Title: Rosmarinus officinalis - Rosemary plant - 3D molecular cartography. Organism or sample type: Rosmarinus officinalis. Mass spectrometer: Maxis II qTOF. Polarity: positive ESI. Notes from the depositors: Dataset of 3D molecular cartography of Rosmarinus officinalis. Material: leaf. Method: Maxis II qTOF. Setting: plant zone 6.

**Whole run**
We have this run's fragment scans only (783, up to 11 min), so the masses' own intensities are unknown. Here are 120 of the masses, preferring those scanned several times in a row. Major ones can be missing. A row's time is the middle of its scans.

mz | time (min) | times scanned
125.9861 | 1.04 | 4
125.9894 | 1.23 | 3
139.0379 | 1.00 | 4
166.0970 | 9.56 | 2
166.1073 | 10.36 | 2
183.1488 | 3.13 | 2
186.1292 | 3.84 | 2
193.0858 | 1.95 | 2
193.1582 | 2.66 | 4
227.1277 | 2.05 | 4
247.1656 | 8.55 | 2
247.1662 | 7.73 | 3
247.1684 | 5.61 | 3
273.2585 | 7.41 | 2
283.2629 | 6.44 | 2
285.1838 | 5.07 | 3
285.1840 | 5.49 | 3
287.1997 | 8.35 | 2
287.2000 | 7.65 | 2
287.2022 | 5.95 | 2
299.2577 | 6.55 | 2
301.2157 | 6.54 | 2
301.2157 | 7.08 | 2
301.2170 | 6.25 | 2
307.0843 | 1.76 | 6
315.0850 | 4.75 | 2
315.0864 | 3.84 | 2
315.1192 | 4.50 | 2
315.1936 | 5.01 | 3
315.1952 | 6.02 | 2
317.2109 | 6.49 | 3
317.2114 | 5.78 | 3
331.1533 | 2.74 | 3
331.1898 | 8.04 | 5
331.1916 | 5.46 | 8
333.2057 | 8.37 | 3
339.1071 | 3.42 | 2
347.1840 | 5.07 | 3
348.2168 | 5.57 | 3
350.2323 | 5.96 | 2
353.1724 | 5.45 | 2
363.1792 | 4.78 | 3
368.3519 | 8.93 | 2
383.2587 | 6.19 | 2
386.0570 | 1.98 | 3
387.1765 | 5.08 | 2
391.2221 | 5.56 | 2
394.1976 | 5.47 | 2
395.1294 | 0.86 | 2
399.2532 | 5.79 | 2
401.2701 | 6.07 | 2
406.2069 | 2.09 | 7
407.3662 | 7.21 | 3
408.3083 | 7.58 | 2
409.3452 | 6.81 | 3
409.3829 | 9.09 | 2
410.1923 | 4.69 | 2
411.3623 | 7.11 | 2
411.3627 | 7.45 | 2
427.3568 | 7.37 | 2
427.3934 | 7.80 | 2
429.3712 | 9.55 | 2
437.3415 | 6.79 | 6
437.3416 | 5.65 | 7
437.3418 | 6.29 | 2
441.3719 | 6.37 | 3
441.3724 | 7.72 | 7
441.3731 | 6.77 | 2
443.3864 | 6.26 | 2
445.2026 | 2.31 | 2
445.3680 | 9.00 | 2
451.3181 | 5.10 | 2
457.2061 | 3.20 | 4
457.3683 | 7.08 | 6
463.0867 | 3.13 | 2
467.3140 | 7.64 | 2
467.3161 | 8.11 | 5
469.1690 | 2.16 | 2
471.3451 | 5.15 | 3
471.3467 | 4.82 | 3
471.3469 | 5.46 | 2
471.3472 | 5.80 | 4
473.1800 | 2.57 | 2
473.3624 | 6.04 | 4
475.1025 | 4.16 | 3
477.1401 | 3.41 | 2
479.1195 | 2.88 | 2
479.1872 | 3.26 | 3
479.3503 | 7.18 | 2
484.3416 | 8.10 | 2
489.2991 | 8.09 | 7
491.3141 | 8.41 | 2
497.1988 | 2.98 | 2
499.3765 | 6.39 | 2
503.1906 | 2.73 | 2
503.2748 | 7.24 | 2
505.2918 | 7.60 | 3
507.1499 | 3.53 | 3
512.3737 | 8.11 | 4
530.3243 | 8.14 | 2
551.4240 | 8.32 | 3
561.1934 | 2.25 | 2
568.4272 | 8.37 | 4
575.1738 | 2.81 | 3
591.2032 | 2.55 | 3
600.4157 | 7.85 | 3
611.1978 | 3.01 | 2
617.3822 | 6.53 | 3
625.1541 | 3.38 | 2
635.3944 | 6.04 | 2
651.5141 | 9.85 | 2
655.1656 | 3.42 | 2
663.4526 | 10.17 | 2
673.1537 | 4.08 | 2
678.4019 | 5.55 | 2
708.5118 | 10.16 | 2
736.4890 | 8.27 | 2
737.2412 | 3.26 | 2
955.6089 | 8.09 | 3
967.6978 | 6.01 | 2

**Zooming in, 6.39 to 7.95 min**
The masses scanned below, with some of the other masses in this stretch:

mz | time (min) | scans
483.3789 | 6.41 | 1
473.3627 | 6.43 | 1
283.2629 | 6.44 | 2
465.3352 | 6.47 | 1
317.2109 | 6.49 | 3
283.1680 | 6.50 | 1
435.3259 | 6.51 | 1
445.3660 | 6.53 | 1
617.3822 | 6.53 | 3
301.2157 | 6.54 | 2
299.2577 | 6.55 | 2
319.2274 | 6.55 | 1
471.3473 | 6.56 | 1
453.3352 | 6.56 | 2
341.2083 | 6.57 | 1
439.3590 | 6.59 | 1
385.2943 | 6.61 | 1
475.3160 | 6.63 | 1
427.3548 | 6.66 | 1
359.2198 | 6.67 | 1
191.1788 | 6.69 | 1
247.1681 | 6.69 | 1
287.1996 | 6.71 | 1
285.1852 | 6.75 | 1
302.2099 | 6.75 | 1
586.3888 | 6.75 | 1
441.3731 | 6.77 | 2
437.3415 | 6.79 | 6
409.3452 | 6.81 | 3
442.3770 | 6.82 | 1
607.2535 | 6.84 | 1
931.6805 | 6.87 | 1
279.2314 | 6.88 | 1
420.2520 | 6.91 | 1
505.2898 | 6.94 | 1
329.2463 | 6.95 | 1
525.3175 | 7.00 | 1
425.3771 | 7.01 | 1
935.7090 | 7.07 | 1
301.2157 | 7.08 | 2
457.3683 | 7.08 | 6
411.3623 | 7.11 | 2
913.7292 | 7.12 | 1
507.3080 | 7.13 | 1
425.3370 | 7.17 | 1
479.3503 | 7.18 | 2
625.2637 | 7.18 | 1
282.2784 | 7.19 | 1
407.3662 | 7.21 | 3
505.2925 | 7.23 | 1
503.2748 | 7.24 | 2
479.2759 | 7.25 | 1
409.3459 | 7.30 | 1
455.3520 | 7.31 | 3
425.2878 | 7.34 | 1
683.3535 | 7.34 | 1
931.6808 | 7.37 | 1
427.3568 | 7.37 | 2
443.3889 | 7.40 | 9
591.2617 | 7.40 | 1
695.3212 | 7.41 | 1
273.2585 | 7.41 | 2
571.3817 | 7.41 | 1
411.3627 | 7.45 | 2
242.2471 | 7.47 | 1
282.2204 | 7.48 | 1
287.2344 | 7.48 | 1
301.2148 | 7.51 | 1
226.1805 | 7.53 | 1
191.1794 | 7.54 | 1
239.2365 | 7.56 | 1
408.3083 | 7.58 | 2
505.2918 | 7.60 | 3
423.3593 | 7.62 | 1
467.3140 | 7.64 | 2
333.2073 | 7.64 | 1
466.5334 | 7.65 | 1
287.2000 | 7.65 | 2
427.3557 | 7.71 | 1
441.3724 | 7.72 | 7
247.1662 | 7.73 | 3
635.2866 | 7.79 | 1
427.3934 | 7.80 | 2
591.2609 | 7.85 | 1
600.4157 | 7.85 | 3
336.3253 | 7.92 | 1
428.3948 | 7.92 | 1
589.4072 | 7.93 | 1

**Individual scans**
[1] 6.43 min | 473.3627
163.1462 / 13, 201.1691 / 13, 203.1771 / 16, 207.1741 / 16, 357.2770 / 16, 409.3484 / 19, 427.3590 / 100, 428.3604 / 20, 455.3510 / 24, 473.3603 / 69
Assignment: The ion is C30H49O4+. A better scan would help confirm this.
Ranked candidates for C30H48O4 [M+H]+:
9% Maslinic acid, CC1(C)CCC2(C(=O)O)CCC3(C)C(=CCC4C5(C)CC(O)C(O)C(C)(C)C5CCC43C)C2C1
6% Hederagenin, CC1(C)CCC2(C(=O)O)CCC3(C)C(=CCC4C5(C)CCC(O)C(C)(CO)C5CCC43C)C2C1
4% Corosolic acid, CC1CCC2(C(=O)O)CCC3(C)C(=CCC4C5(C)CC(O)C(O)C(C)(C)C5CCC43C)C2C1C
81% none of these
Peaks:
473.3603: precursor
455.3510: C30H47O3+
427.3590: C29H47O2+
409.3484: C29H45O+
357.2770: C24H37O2+
207.1741: C14H23O+

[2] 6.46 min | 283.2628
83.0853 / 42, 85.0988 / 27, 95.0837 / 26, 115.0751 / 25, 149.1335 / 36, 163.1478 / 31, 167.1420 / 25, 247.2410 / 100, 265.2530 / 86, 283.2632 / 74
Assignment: The ion is C18H35O2+.
Peaks:
283.2632: precursor
265.2530: C18H33O+
247.2410: C18H31+
167.1420: C11H19O+
115.0751: C6H11O2+
83.0853: C6H11+

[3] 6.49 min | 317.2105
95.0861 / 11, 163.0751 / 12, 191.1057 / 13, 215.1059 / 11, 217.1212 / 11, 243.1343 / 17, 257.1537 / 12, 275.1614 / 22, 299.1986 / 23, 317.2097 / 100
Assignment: Likely formula C20H28O3 ([M+H]+, ion C20H29O3+). Class: Prenol lipids.
Ranked candidates for C20H28O3 [M+H]+:
6% CC(C)c1cc2c(c(O)c1O)CCC1C(C)(C)CC(=O)CC21C
6% 11-Hydroxysugiol, CC(C)c1cc2c(c(O)c1O)C1(C)CCCC(C)(C)C1CC2=O
4% CC(C)c1c(O)c(O)cc2c1CCC1C(C)(C)CC(=O)CC21C
84% none of these
Peaks:
317.2097: precursor
299.1986: C20H27O2+
257.1537: C17H21O2+
217.1212: C14H17O2+
215.1059: C14H15O2+
191.1057: C12H15O2+
163.0751: C10H11O2+
95.0861: C7H11+

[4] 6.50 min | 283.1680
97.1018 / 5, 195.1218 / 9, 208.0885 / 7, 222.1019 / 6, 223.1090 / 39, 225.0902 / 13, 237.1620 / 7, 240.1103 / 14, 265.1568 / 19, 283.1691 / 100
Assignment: The ion is C19H23O2+.

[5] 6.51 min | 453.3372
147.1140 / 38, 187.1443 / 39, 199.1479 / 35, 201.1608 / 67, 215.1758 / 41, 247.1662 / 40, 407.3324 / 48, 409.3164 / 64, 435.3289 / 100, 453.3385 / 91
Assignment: The ion is C30H45O3+. Some main peaks are unassigned, so the spectrum may be mixed.

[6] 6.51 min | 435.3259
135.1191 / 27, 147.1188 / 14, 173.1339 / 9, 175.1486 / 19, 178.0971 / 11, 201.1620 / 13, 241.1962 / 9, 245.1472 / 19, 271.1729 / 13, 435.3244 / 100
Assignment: Ion formula probably C30H43O2+.

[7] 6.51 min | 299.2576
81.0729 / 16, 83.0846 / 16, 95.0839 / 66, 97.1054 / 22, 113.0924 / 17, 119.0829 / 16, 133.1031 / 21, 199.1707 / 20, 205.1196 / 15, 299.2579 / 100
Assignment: Ion formula probably C18H35O3+.

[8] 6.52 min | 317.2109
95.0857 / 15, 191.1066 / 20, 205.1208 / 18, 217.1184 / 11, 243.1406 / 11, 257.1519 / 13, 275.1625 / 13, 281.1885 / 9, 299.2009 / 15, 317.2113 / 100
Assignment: The ion is C20H29O3+.
Peaks:
317.2113: precursor
299.2009: C20H27O2+
281.1885: C20H25O+
275.1625: C17H23O3+
257.1519: C17H21O2+
205.1208: C13H17O2+
191.1066: C12H15O2+
95.0857: C7H11+

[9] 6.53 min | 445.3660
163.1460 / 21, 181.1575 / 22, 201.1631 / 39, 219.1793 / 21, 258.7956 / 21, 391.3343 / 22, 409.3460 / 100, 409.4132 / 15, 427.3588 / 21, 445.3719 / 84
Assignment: Losses from the precursor: 2 H2O to 409.3460, 3 H2O to 391.3343. Ranked ion formulas (unconfirmed): C29H49O3+ 0.91. Assuming C29H49O3+: assigned product ions: 427.3588 C29H47O2+, 409.3460 C29H45O+, 391.3343 C29H43+, 201.1631 C15H21+, 181.1575 C12H21O+.

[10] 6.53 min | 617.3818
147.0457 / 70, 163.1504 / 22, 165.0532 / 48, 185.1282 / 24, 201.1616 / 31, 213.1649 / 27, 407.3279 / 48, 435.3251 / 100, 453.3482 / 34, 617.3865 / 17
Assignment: Ion formula probably C39H53O6+. A better scan would help confirm this.

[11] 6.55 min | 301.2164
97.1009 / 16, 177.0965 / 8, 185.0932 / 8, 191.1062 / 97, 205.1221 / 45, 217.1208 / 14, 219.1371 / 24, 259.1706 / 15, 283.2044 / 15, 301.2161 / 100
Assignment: The ion is C20H29O2+. Class: Prenol lipids.
Peaks:
301.2161: precursor
283.2044: C20H27O+
259.1706: C17H23O2+
219.1371: C14H19O2+
217.1208: C14H17O2+
205.1221: C13H17O2+
191.1062: C12H15O2+
97.1009: C7H13+

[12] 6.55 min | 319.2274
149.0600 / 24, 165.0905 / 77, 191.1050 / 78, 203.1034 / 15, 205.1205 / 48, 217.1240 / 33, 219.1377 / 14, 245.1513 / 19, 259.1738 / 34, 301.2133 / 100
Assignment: Ion formula probably C20H31O3+. A better scan would help confirm this.

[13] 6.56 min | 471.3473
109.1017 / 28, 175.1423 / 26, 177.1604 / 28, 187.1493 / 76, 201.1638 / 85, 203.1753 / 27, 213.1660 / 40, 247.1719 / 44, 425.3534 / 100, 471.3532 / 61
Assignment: Fragments with one fitting formula: 109.1017 C8H13+.

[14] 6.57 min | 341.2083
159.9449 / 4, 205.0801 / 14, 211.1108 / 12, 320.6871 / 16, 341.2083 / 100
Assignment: The ion is C20H30NaO3+. Another ion of the same compound would help confirm this.

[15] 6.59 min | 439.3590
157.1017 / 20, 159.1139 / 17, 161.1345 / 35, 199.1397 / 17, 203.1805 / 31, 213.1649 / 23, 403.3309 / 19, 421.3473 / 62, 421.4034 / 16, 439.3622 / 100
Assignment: Losses from the precursor: H2O to 421.3473. Fragments with one fitting formula: 157.1017 C12H13+.

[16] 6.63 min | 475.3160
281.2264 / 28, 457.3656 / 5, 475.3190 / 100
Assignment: Ion formula probably C30H44NaO3+. Another ion of the same compound would help confirm this.
Peaks:
475.3190: precursor
281.2264: C21H29+

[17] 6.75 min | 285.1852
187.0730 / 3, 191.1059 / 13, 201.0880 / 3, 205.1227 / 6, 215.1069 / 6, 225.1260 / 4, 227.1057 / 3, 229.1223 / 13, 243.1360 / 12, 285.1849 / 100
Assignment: The ion is C19H25O2+.
Peaks:
285.1849: precursor
243.1360: C16H19O2+
229.1223: C15H17O2+
227.1057: C15H15O2+
225.1260: C16H17O+
215.1069: C14H15O2+
205.1227: C13H17O2+
191.1059: C12H15O2+

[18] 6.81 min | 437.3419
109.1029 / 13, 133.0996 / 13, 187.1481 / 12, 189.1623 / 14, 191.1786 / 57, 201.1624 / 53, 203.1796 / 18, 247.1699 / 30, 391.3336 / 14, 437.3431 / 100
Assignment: The ion is C30H45O2+.
Peaks:
437.3431: precursor
391.3336: C29H43+
247.1699: C16H23O2+
203.1796: C15H23+
201.1624: C15H21+
191.1786: C14H23+
189.1623: C14H21+
187.1481: C14H19+

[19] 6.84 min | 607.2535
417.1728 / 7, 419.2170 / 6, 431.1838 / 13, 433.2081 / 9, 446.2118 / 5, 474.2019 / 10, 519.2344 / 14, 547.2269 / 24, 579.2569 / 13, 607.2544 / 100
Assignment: Losses from the precursor: CO to 579.2569.

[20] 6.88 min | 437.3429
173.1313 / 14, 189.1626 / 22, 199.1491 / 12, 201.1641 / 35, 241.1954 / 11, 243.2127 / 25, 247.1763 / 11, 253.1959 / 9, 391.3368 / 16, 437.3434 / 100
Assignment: The ion is C30H45O2+.
Peaks:
437.3434: precursor
391.3368: C29H43+
253.1959: C19H25+
241.1954: C18H25+
201.1641: C15H21+
199.1491: C15H19+
189.1626: C14H21+
173.1313: C13H17+

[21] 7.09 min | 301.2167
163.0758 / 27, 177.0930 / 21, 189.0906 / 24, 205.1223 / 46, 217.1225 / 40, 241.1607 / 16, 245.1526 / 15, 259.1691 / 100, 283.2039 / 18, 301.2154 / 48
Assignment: The ion is C20H29O2+. Class: Prenol lipids.
Peaks:
301.2154: precursor
283.2039: C20H27O+
259.1691: C17H23O2+
245.1526: C16H21O2+
217.1225: C14H17O2+
205.1223: C13H17O2+
189.0906: C12H13O2+
163.0758: C10H11O2+

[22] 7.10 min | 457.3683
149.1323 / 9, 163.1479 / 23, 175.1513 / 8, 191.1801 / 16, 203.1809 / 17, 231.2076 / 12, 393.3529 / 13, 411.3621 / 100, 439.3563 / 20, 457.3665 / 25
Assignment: Likely formula C30H48O3 ([M+H]+, ion C30H49O3+). Class: Prenol lipids.
Ranked candidates for C30H48O3 [M+H]+:
26% Oleanolic acid, CC1(C)CCC2(C(=O)O)CCC3(C)C(=CCC4C5(C)CCC(O)C(C)(C)C5CCC43C)C2C1
12% Ursolic acid, CC1CCC2(C(=O)O)CCC3(C)C(=CCC4C5(C)CCC(O)C(C)(C)C5CCC43C)C2C1C
10% Betulinic Acid, C=C(C)C1CCC2(C(=O)O)CCC3(C)C(CCC4C5(C)CCC(O)C(C)(C)C5CCC43C)C12
7% 28-oxoallobetulin, CC1(C)CCC23CCC4(C)C(CCC5C6(C)CCC(O)C(C)(C)C6CCC54C)C2C1OC3=O
5% CC1C(=O)CCC2C1(C)CCC1C2(C)CCC2(C)C3CC(C)(C)CCC3(C(=O)O)CCC12C
40% none of these
Peaks:
457.3665: precursor
439.3563: C30H47O2+
411.3621: C29H47O+
393.3529: C29H45+
191.1801: C14H23+
163.1479: C12H19+
149.1323: C11H17+

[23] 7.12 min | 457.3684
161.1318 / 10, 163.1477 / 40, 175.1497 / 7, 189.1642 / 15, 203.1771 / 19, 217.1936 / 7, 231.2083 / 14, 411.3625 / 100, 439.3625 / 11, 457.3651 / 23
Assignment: Likely formula C30H48O3 ([M+H]+, ion C30H49O3+). Class: Prenol lipids.
Ranked candidates for C30H48O3 [M+H]+:
26% Oleanolic acid, CC1(C)CCC2(C(=O)O)CCC3(C)C(=CCC4C5(C)CCC(O)C(C)(C)C5CCC43C)C2C1
12% Ursolic acid, CC1CCC2(C(=O)O)CCC3(C)C(=CCC4C5(C)CCC(O)C(C)(C)C5CCC43C)C2C1C
10% Betulinic Acid, C=C(C)C1CCC2(C(=O)O)CCC3(C)C(CCC4C5(C)CCC(O)C(C)(C)C5CCC43C)C12
7% 28-oxoallobetulin, CC1(C)CCC23CCC4(C)C(CCC5C6(C)CCC(O)C(C)(C)C6CCC54C)C2C1OC3=O
5% CC1C(=O)CCC2C1(C)CCC1C2(C)CCC2(C)C3CC(C)(C)CCC3(C(=O)O)CCC12C
40% none of these
Peaks:
457.3651: precursor
411.3625: C29H47O+
217.1936: C16H25+
189.1642: C14H21+
163.1477: C12H19+
161.1318: C12H17+

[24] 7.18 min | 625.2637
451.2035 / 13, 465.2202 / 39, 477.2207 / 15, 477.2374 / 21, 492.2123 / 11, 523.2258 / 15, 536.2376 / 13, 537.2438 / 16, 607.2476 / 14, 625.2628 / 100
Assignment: Unassigned.

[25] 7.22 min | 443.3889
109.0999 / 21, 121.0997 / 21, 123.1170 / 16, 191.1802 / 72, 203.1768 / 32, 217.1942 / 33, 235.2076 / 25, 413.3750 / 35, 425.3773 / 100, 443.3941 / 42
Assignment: The ion is C30H51O2+.
Peaks:
425.3773: C30H49O+
413.3750: C29H49O+
217.1942: C16H25+
191.1802: C14H23+
123.1170: C9H15+
109.0999: C8H13+

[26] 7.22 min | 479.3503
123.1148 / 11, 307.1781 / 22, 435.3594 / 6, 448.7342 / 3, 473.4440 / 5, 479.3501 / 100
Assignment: Ion formula probably C30H48NaO3+.

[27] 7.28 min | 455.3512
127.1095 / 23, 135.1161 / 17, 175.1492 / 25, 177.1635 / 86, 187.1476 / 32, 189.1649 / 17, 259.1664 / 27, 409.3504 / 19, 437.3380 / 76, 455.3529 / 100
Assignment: The ion is C30H47O3+.
Ranked candidates for C30H46O3 [M+H]+:
45% Betulonic acid, C=C(C)C1CCC2(C(=O)O)CCC3(C)C(CCC4C5(C)CCC(=O)C(C)(C)C5CCC43C)C12
4% Gypensapogenin D, CC(C)=CC1C=C(C2CCC3(C)C2CCC2C4(C)CCC(O)C(C)(C)C4CCC23C)C(=O)O1
51% none of these
Peaks:
455.3529: precursor
437.3380: C30H45O2+
187.1476: C14H19+
177.1635: C13H21+
135.1161: C10H15+

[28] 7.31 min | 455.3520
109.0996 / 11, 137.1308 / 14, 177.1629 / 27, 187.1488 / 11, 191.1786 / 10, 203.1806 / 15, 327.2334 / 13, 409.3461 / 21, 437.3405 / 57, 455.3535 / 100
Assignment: The ion is C30H47O3+.
Ranked candidates for C30H46O3 [M+H]+:
25% Betulonic acid, C=C(C)C1CCC2(C(=O)O)CCC3(C)C(CCC4C5(C)CCC(=O)C(C)(C)C5CCC43C)C12
9% 9(11)-Dehydroglycyrrhetic acid, CC1(C(=O)O)CCC2(C)CCC3(C)C(=CC=C4C5(C)CCC(O)C(C)(C)C5CCC43C)C2C1
6% fatsicarpain D, CC1(C)CCC2(C(=O)O)CCC3(C)C(=CC=C4C5(C)CCC(O)C(C)(C)C5CCC43C)C2C1
60% none of these
Peaks:
455.3535: precursor
437.3405: C30H45O2+
409.3461: C29H45O+
327.2334: C22H31O2+
191.1786: C14H23+
187.1488: C14H19+
177.1629: C13H21+

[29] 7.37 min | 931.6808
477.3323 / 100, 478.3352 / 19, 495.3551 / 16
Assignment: Ion formula probably C60H92NaO6+. Another ion of the same compound would help confirm this.

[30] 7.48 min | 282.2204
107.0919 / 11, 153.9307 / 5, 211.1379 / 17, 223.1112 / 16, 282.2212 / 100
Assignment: Ion formula probably C20H28N+. A better scan would help confirm this.

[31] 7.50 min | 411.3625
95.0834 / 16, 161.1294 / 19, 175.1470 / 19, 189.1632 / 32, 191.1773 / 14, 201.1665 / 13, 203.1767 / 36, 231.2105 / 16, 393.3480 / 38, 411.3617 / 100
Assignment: The ion is C29H47O+.

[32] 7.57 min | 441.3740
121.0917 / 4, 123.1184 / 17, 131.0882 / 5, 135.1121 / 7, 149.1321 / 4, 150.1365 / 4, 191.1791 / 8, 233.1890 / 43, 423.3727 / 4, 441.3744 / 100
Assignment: Ion formula probably C30H49O2+.
Ranked candidates:
10% 17beta,21beta-Epoxyhopan-3-one, CC(C)C12CCC3(C)C4CCC5C6(C)CCC(=O)C(C)(C)C6CCC5(C)C4(C)CCC31O2 as [M+H]+
10% CC1(C)CCC2(C)CCC3(C=O)C(=CCC4C5(C)CCC(O)C(C)(C)C5CCC43C)C2C1 as [M+H]+
5% CC1(C)CC2C3=CCC4C5(C)CCC(O)C(C)(C)C5CCC4(C)C3(C)CCC2(C)C(O)C1O as [M+H-H2O]+
75% none of these
Peaks:
441.3744: precursor
233.1890: C16H25O+
191.1791: C14H23+
149.1321: C11H17+

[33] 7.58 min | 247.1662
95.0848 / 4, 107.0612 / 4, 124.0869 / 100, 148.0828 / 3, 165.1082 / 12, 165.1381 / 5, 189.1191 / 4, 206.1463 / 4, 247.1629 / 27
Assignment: Ion formula probably C12H19N6+.
Peaks:
165.1381: C10H17N2+
124.0869: C6H10N3+
107.0612: C6H7N2+
95.0848: C7H11+

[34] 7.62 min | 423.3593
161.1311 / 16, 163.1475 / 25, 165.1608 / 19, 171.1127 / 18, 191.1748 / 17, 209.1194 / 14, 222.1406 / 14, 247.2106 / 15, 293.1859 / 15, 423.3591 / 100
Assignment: Fragments with one fitting formula: 163.1475 C12H19+.

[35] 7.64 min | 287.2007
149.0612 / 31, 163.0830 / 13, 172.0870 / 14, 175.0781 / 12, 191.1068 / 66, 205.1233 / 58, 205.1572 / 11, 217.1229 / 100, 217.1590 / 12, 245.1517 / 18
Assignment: The ion is C19H27O2+. Class: Prenol lipids.
Peaks:
245.1517: C16H21O2+
217.1590: C15H21O+
217.1229: C14H17O2+
205.1572: C14H21O+
205.1233: C13H17O2+
191.1068: C12H15O2+
172.0870: C12H12O+•

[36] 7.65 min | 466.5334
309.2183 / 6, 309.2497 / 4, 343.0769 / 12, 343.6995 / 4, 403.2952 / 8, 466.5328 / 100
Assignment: Ion formula probably C32H68N+.

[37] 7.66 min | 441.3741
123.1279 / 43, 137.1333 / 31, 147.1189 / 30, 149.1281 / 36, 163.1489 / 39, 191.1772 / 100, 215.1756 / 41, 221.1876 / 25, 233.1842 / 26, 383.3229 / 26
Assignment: Fragments with one fitting formula: 163.1489 C12H19+, 149.1281 C6H17N2O2+, 137.1333 C10H17+.

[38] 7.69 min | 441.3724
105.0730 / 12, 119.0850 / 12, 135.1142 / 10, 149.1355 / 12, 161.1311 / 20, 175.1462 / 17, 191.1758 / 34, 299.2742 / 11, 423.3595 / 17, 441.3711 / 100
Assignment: The ion is C30H49O2+.

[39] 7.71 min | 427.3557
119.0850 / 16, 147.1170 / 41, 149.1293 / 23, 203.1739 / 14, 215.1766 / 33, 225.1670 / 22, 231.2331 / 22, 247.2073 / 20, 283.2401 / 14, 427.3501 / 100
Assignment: Fragments with one fitting formula: 147.1170 C11H15+, 119.0850 C9H11+.

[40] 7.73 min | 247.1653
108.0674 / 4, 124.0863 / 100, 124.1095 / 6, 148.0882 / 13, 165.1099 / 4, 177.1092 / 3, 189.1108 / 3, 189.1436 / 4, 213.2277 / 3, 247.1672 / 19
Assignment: The ion is C12H19N6+. A better scan would help confirm this.
Peaks:
247.1672: precursor
124.0863: C6H10N3+

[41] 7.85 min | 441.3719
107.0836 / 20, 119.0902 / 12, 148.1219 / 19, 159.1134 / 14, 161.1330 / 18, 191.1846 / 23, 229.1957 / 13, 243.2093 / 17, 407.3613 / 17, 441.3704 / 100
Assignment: The ion is C30H49O2+.

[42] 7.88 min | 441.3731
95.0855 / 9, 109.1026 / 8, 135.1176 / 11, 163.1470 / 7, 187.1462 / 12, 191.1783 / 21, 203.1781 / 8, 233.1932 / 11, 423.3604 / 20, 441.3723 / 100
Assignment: The ion is C30H49O2+. A better scan would help confirm this.

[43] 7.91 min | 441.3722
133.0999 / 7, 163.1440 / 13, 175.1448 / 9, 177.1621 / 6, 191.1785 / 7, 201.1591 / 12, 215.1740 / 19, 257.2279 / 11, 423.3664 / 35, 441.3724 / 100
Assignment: The ion is C30H49O2+.

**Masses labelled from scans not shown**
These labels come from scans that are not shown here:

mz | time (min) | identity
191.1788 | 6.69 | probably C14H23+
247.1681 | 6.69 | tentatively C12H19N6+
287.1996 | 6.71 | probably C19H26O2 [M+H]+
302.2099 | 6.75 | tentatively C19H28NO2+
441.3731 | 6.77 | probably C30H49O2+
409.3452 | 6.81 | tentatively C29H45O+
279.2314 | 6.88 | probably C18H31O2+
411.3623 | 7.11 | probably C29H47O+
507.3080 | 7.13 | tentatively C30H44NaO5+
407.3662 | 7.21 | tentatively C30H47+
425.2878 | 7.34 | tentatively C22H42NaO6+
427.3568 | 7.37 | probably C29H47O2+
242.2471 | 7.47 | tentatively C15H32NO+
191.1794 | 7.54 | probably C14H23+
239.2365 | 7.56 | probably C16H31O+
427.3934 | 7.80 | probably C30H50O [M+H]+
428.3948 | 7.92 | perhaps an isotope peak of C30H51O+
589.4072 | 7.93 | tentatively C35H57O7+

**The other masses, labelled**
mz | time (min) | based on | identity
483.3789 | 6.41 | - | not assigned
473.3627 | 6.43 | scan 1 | probably C30H49O4+
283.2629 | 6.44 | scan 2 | C18H35O2+
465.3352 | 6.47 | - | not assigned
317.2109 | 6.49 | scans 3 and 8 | probably C20H28O3 [M+H]+
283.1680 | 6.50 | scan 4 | probably C19H23O2+
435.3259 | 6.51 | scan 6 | tentatively C30H43O2+
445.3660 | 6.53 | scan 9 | not assigned
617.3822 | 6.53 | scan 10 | tentatively C39H53O6+
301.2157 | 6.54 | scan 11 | C20H29O2+
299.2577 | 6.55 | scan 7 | tentatively C18H35O3+
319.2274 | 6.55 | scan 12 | tentatively C20H31O3+
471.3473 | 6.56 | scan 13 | not assigned
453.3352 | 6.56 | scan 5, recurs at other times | probably C30H45O3+ (the spectrum may be mixed) (perhaps background, or a peak's tail)
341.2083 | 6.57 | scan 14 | probably C20H30NaO3+
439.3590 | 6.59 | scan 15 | not assigned
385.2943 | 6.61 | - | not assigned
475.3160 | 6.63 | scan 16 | tentatively C30H44NaO3+
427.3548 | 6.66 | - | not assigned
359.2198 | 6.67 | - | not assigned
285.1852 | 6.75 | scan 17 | C19H25O2+
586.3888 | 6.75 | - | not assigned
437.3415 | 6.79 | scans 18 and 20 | C30H45O2+
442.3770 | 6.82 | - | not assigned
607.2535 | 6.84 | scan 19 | not assigned
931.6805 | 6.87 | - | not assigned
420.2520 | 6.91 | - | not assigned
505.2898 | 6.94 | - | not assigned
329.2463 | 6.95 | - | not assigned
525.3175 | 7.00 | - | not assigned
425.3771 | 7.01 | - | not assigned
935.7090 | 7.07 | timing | probably [2M+Na]+ of the molecule that gives 457.3683 (C30H48O3)
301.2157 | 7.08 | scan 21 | C20H29O2+
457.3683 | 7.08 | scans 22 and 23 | probably C30H48O3 [M+H]+
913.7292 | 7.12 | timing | probably [2M+H]+ of the molecule that gives 457.3683 (C30H48O3)
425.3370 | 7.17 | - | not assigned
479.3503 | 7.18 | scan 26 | tentatively C30H48NaO3+
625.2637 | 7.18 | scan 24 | not assigned
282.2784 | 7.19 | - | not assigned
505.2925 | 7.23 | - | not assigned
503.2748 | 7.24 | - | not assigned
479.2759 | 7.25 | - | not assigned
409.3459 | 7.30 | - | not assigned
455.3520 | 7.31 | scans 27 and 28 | C30H47O3+
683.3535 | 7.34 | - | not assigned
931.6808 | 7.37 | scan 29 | tentatively C60H92NaO6+
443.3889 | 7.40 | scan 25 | C30H51O2+
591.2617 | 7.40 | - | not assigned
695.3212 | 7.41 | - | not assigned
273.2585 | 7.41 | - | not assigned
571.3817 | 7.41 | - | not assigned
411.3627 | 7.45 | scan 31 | probably C29H47O+
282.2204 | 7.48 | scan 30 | tentatively C20H28N+
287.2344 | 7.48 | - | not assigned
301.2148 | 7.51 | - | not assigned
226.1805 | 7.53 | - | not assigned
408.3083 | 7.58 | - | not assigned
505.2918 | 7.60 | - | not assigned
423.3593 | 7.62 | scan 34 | not assigned
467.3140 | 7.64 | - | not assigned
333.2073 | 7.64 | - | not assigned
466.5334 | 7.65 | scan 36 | tentatively C32H68N+
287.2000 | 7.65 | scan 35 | C19H27O2+
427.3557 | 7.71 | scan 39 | not assigned
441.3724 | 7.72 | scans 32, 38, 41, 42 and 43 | tentatively C30H49O2+
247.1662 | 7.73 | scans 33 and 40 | tentatively C12H19N6+
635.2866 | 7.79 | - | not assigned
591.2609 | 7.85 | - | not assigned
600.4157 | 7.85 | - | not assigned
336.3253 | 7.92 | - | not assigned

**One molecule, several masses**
- At 7.08 min, 3 masses probably come from one molecule, C30H48O3: 457.3683 [M+H]+, 913.7292 [2M+H]+ and 935.7090 [2M+Na]+.